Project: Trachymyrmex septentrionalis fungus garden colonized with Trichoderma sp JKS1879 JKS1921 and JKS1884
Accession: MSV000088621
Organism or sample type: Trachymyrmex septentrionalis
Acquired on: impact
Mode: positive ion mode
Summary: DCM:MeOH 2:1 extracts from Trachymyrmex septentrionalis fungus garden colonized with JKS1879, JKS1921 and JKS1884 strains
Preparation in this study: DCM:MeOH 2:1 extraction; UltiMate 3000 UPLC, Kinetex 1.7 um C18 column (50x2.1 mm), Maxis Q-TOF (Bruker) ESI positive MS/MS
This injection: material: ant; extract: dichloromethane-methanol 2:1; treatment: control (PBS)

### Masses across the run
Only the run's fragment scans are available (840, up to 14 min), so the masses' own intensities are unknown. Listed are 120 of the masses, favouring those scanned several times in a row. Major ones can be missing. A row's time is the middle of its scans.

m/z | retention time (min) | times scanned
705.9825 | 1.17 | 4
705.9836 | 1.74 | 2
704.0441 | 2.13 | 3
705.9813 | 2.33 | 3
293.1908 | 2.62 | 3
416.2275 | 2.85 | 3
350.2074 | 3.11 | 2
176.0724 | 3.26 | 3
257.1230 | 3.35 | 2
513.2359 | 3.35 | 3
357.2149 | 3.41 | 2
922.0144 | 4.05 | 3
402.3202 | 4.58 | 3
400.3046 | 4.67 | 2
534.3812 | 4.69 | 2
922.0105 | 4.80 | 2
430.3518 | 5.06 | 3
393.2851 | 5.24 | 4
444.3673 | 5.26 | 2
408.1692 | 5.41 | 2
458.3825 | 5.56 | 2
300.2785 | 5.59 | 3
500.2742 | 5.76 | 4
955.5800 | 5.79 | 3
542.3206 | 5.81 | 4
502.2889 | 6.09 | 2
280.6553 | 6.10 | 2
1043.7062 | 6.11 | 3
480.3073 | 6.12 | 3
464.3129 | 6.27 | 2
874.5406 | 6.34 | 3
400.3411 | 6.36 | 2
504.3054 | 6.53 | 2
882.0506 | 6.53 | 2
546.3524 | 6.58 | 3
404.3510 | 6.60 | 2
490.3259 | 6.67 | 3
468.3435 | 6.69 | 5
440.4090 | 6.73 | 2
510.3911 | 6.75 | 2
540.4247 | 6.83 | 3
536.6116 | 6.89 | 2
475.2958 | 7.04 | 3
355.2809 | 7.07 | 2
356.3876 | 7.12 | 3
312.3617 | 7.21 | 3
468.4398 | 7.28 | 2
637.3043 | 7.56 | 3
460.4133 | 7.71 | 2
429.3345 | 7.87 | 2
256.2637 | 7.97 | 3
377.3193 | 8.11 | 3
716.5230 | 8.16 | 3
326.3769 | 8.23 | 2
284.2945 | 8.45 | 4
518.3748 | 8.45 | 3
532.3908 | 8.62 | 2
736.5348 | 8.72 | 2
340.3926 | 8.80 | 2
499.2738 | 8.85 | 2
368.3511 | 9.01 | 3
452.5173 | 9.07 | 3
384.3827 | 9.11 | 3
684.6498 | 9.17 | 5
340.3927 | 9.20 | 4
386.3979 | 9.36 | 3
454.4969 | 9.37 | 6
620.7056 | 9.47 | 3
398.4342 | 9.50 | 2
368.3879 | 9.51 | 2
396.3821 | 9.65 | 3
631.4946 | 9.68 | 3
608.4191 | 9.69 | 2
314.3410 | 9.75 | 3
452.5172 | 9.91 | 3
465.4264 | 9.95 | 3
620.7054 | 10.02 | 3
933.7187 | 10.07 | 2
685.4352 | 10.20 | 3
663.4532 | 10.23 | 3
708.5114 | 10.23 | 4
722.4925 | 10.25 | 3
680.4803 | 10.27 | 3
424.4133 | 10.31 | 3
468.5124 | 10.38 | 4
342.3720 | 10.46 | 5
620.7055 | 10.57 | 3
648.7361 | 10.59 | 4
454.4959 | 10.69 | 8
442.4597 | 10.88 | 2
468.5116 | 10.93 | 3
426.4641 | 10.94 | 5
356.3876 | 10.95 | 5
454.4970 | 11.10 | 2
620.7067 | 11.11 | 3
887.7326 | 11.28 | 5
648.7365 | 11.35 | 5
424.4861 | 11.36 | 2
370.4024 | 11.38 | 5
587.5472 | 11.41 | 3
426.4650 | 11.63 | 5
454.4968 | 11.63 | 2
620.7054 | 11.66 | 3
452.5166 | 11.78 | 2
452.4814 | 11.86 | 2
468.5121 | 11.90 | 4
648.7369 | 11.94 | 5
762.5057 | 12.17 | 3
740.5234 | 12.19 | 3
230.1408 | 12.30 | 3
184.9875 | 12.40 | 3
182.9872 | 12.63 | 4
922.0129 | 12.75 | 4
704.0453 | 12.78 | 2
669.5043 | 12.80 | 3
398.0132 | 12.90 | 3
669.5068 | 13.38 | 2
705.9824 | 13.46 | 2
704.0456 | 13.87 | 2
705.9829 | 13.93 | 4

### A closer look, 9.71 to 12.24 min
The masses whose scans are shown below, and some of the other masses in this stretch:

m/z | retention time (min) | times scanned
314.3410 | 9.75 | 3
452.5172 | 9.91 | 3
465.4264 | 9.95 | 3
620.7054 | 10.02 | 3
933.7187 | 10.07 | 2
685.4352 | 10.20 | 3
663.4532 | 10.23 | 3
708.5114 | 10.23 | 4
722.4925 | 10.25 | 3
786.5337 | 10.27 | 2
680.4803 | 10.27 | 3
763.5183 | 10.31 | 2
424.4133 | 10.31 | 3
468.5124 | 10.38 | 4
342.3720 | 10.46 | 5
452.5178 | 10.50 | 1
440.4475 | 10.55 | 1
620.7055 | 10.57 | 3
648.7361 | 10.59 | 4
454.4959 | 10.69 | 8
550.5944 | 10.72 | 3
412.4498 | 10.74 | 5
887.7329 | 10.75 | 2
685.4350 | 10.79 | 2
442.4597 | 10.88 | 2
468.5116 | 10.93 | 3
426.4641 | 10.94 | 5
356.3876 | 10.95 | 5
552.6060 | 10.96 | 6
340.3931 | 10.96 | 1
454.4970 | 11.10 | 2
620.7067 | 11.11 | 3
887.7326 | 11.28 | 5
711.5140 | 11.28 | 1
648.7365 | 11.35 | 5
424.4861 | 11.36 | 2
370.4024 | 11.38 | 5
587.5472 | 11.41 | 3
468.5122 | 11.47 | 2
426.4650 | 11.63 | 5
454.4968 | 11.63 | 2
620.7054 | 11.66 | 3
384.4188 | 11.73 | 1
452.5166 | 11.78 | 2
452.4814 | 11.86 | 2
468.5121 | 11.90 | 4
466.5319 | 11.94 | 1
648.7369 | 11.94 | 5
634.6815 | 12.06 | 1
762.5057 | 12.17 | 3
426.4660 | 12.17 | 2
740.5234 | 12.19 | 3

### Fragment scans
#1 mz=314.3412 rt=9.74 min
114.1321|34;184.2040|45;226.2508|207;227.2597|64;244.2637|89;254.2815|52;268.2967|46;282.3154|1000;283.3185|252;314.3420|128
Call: Losses from the precursor: CH4O to 282.3154. Candidate ion formulas, none certain: C20H44NO+ 0.30.

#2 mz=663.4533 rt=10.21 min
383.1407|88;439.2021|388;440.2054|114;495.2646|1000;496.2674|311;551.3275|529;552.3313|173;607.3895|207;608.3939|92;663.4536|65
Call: C42H63O4P, seen as [M+H]+. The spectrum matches Tris(2,4-di-tert-butylphenyl)phosphate, CC(C)(C)c1cc(C(C)(C)C)ccc1OP(=O)(Oc1ccc(C(C)(C)C)cc1C(C)(C)C)Oc1ccc(C(C)(C)C)cc1C(C)(C)C (MSI level 2). A positional isomer or stereoisomer could give the same spectrum. (Organic acids and derivatives / Organic phosphoric acids and derivatives).
Peaks: 663.4536 C42H64O4P+ (precursor); 551.3275 C34H48O4P+; 383.1407 C22H24O4P+

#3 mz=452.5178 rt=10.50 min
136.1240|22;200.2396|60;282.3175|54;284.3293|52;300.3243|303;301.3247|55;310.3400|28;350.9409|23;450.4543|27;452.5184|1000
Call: Best ion formula, uncertain: C31H66N+.

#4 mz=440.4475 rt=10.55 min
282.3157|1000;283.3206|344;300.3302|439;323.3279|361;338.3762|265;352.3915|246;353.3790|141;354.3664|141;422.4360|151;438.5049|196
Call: Best ion formula, uncertain: C28H58NO2+. This scan alone may not settle the call.

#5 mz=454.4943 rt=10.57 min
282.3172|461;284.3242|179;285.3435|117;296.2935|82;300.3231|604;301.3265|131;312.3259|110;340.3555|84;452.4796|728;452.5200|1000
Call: Best ion formula, uncertain: C30H64NO+. This scan alone may not settle the call.

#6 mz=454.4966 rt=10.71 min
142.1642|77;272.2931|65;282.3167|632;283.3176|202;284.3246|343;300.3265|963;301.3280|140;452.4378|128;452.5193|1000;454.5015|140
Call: Best ion formula, uncertain: C30H64NO+. This scan alone may not settle the call.

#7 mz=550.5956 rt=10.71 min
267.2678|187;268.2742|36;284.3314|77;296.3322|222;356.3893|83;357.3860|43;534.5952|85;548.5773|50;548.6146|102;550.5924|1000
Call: Best ion formula, uncertain: C37H76NO+. This scan alone may not settle the call. Confidence 0.65.
Peaks: 550.5924 C37H76NO+ (precursor); 356.3893 C23H50NO+; 296.3322 C20H42N+; 284.3314 C19H42N+; 267.2678 C18H35O+

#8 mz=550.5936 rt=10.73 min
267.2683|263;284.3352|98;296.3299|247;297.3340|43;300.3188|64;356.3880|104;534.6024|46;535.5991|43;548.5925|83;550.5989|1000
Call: Best ion formula, uncertain: C37H76NO+. This scan alone may not settle the call.

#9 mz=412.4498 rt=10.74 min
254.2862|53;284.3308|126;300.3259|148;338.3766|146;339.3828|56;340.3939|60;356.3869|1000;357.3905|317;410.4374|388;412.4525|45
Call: Best ion formula, uncertain: C27H58NO+. This scan alone may not settle the call.

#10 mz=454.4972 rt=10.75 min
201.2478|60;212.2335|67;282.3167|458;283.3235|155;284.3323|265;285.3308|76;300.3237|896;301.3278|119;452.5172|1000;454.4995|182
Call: Best ion formula, uncertain: C30H64NO+. This scan alone may not settle the call.

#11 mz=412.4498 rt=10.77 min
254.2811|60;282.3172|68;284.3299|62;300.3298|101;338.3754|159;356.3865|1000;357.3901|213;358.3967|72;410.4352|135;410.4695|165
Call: Best ion formula, uncertain: C27H58NO+. This scan alone may not settle the call.

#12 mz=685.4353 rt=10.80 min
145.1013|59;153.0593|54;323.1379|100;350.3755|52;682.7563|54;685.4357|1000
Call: Reads as siloxane background ion. This scan alone may not settle the call. Confidence 0.93.

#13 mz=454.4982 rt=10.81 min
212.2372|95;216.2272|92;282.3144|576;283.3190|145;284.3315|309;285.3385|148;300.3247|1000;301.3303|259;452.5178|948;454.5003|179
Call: Best ion formula, uncertain: C30H64NO+. This scan alone may not settle the call.

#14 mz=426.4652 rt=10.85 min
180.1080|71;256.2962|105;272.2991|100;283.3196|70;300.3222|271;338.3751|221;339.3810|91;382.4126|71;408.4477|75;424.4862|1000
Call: Best ion formula, uncertain: C28H60NO+. This scan alone may not settle the call. Much of the strong signal is not assigned to this ion.

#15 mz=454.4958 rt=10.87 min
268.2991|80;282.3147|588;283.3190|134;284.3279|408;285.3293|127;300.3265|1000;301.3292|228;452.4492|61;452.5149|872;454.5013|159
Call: Best ion formula, uncertain: C30H64NO+. This scan alone may not settle the call.

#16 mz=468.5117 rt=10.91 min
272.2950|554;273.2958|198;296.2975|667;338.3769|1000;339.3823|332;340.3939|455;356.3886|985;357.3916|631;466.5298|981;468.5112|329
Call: Best ion formula, uncertain: C31H66NO+.

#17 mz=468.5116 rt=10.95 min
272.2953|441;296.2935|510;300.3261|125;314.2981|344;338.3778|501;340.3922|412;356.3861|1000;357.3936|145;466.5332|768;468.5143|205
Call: Ion formula C31H66NO+; adduct and structure open. This scan alone may not settle the call.

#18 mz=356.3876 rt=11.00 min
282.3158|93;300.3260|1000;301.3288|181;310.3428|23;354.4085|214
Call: Losses from the precursor: C4H8 to 300.3260. Candidate ion formulas, none certain: C23H50NO+ 0.68. Top candidate: [M+H]+ of C23H49NO. If C23H50NO+: assigned ions: 300.3260 C19H42NO+, 282.3158 C19H40N+.

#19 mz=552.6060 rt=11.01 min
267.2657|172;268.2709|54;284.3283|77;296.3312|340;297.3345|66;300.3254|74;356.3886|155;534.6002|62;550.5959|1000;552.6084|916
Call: Best ion formula, uncertain: C37H78NO+.

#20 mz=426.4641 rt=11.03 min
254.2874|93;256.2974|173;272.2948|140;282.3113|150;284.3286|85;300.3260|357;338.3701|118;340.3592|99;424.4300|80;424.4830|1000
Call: Best ion formula, uncertain: C28H60NO+. This scan alone may not settle the call.

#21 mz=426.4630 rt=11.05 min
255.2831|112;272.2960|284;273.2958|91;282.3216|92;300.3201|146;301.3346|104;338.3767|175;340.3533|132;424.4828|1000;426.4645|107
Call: Best ion formula, uncertain: C28H60NO+. This scan alone may not settle the call. Much of the strong signal is not assigned to this ion.

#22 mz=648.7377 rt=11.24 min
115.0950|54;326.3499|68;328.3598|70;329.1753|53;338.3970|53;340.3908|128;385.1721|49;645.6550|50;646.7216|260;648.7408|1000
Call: Best ion formula, uncertain: C45H94N+.

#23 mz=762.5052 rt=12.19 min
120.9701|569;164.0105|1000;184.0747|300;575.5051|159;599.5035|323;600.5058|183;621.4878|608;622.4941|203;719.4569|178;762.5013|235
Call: Ion formula C41H74NNaO8P+; adduct and structure open. Confidence 0.95. Likely class: Glycerophospholipids.
Peaks: 762.5013 C41H74NNaO8P+ (precursor); 719.4569 C38H67NNaO8P+•; 621.4878 C39H66NaO4+; 120.9701 C2H2O4P+

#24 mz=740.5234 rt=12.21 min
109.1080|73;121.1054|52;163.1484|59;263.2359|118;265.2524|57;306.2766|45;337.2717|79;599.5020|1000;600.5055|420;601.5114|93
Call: Fragments are those of a phosphatidylethanolamine. Mass fits PE 36:4, C41H74NO8P, as [M+H]+. Sum composition; the individual chains are not resolved.
Peaks: 265.2524 C18H33O+; 163.1484 C12H19+

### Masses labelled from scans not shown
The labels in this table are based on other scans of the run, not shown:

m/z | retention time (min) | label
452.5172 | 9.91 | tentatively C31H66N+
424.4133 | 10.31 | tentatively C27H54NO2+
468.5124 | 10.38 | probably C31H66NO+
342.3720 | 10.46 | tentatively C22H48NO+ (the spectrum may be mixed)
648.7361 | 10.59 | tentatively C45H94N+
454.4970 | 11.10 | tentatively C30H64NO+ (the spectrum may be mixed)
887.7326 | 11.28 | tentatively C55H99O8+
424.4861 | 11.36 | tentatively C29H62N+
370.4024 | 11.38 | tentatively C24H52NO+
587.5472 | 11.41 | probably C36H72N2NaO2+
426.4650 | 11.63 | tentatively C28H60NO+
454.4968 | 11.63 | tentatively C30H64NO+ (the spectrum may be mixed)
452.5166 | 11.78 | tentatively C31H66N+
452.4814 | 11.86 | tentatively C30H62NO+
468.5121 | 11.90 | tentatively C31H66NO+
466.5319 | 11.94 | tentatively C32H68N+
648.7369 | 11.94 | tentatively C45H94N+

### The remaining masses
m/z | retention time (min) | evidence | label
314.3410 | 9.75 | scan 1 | not assigned
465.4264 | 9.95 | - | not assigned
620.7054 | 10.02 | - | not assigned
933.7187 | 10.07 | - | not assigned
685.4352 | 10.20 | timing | probably [M+Na]+ of the molecule that gives 663.4532 (putatively Tris(2,4-di-tert-butylphenyl)phosphate), usually a lab contaminant
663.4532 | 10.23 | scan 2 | putatively Tris(2,4-di-tert-butylphenyl)phosphate, C42H63O4P [M+H]+, usually a lab contaminant
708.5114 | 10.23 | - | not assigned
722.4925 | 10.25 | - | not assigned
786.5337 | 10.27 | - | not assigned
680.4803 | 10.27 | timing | probably [M+NH4]+ of the molecule that gives 663.4532 (putatively Tris(2,4-di-tert-butylphenyl)phosphate), usually a lab contaminant
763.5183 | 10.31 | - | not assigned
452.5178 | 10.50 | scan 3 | tentatively C31H66N+
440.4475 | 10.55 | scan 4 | tentatively C28H58NO2+
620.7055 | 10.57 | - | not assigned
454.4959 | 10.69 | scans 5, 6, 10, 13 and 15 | tentatively C30H64NO+
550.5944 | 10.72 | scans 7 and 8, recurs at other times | tentatively C37H76NO+ (perhaps background, or a peak's tail)
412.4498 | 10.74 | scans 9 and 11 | tentatively C27H58NO+
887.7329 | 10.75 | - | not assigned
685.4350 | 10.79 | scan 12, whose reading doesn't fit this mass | not assigned
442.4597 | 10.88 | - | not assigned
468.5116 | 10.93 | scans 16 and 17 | tentatively C31H66NO+
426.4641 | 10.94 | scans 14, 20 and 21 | tentatively C28H60NO+ (the spectrum may be mixed)
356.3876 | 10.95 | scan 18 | not assigned
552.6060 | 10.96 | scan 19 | tentatively C37H78NO+
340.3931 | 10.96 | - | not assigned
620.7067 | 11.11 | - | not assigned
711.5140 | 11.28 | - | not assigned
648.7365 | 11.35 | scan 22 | tentatively C45H94N+
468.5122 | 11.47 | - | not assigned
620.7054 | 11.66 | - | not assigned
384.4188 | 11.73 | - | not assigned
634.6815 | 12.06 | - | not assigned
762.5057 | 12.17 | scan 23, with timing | probably [M+Na]+ of the molecule that gives 740.5234 (PE 36:4)
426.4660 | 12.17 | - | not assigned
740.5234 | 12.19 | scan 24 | PE 36:4, C41H74NO8P [M+H]+

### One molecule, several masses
- At 10.23 min, 3 masses probably come from one molecule, putatively Tris(2,4-di-tert-butylphenyl)phosphate (C42H63O4P), usually a lab contaminant: 663.4532 [M+H]+, 685.4352 [M+Na]+ and 680.4803 [M+NH4]+.
- At 12.19 min, 2 masses probably come from one molecule, PE 36:4 (C41H74NO8P): 740.5234 [M+H]+ and 762.5057 [M+Na]+.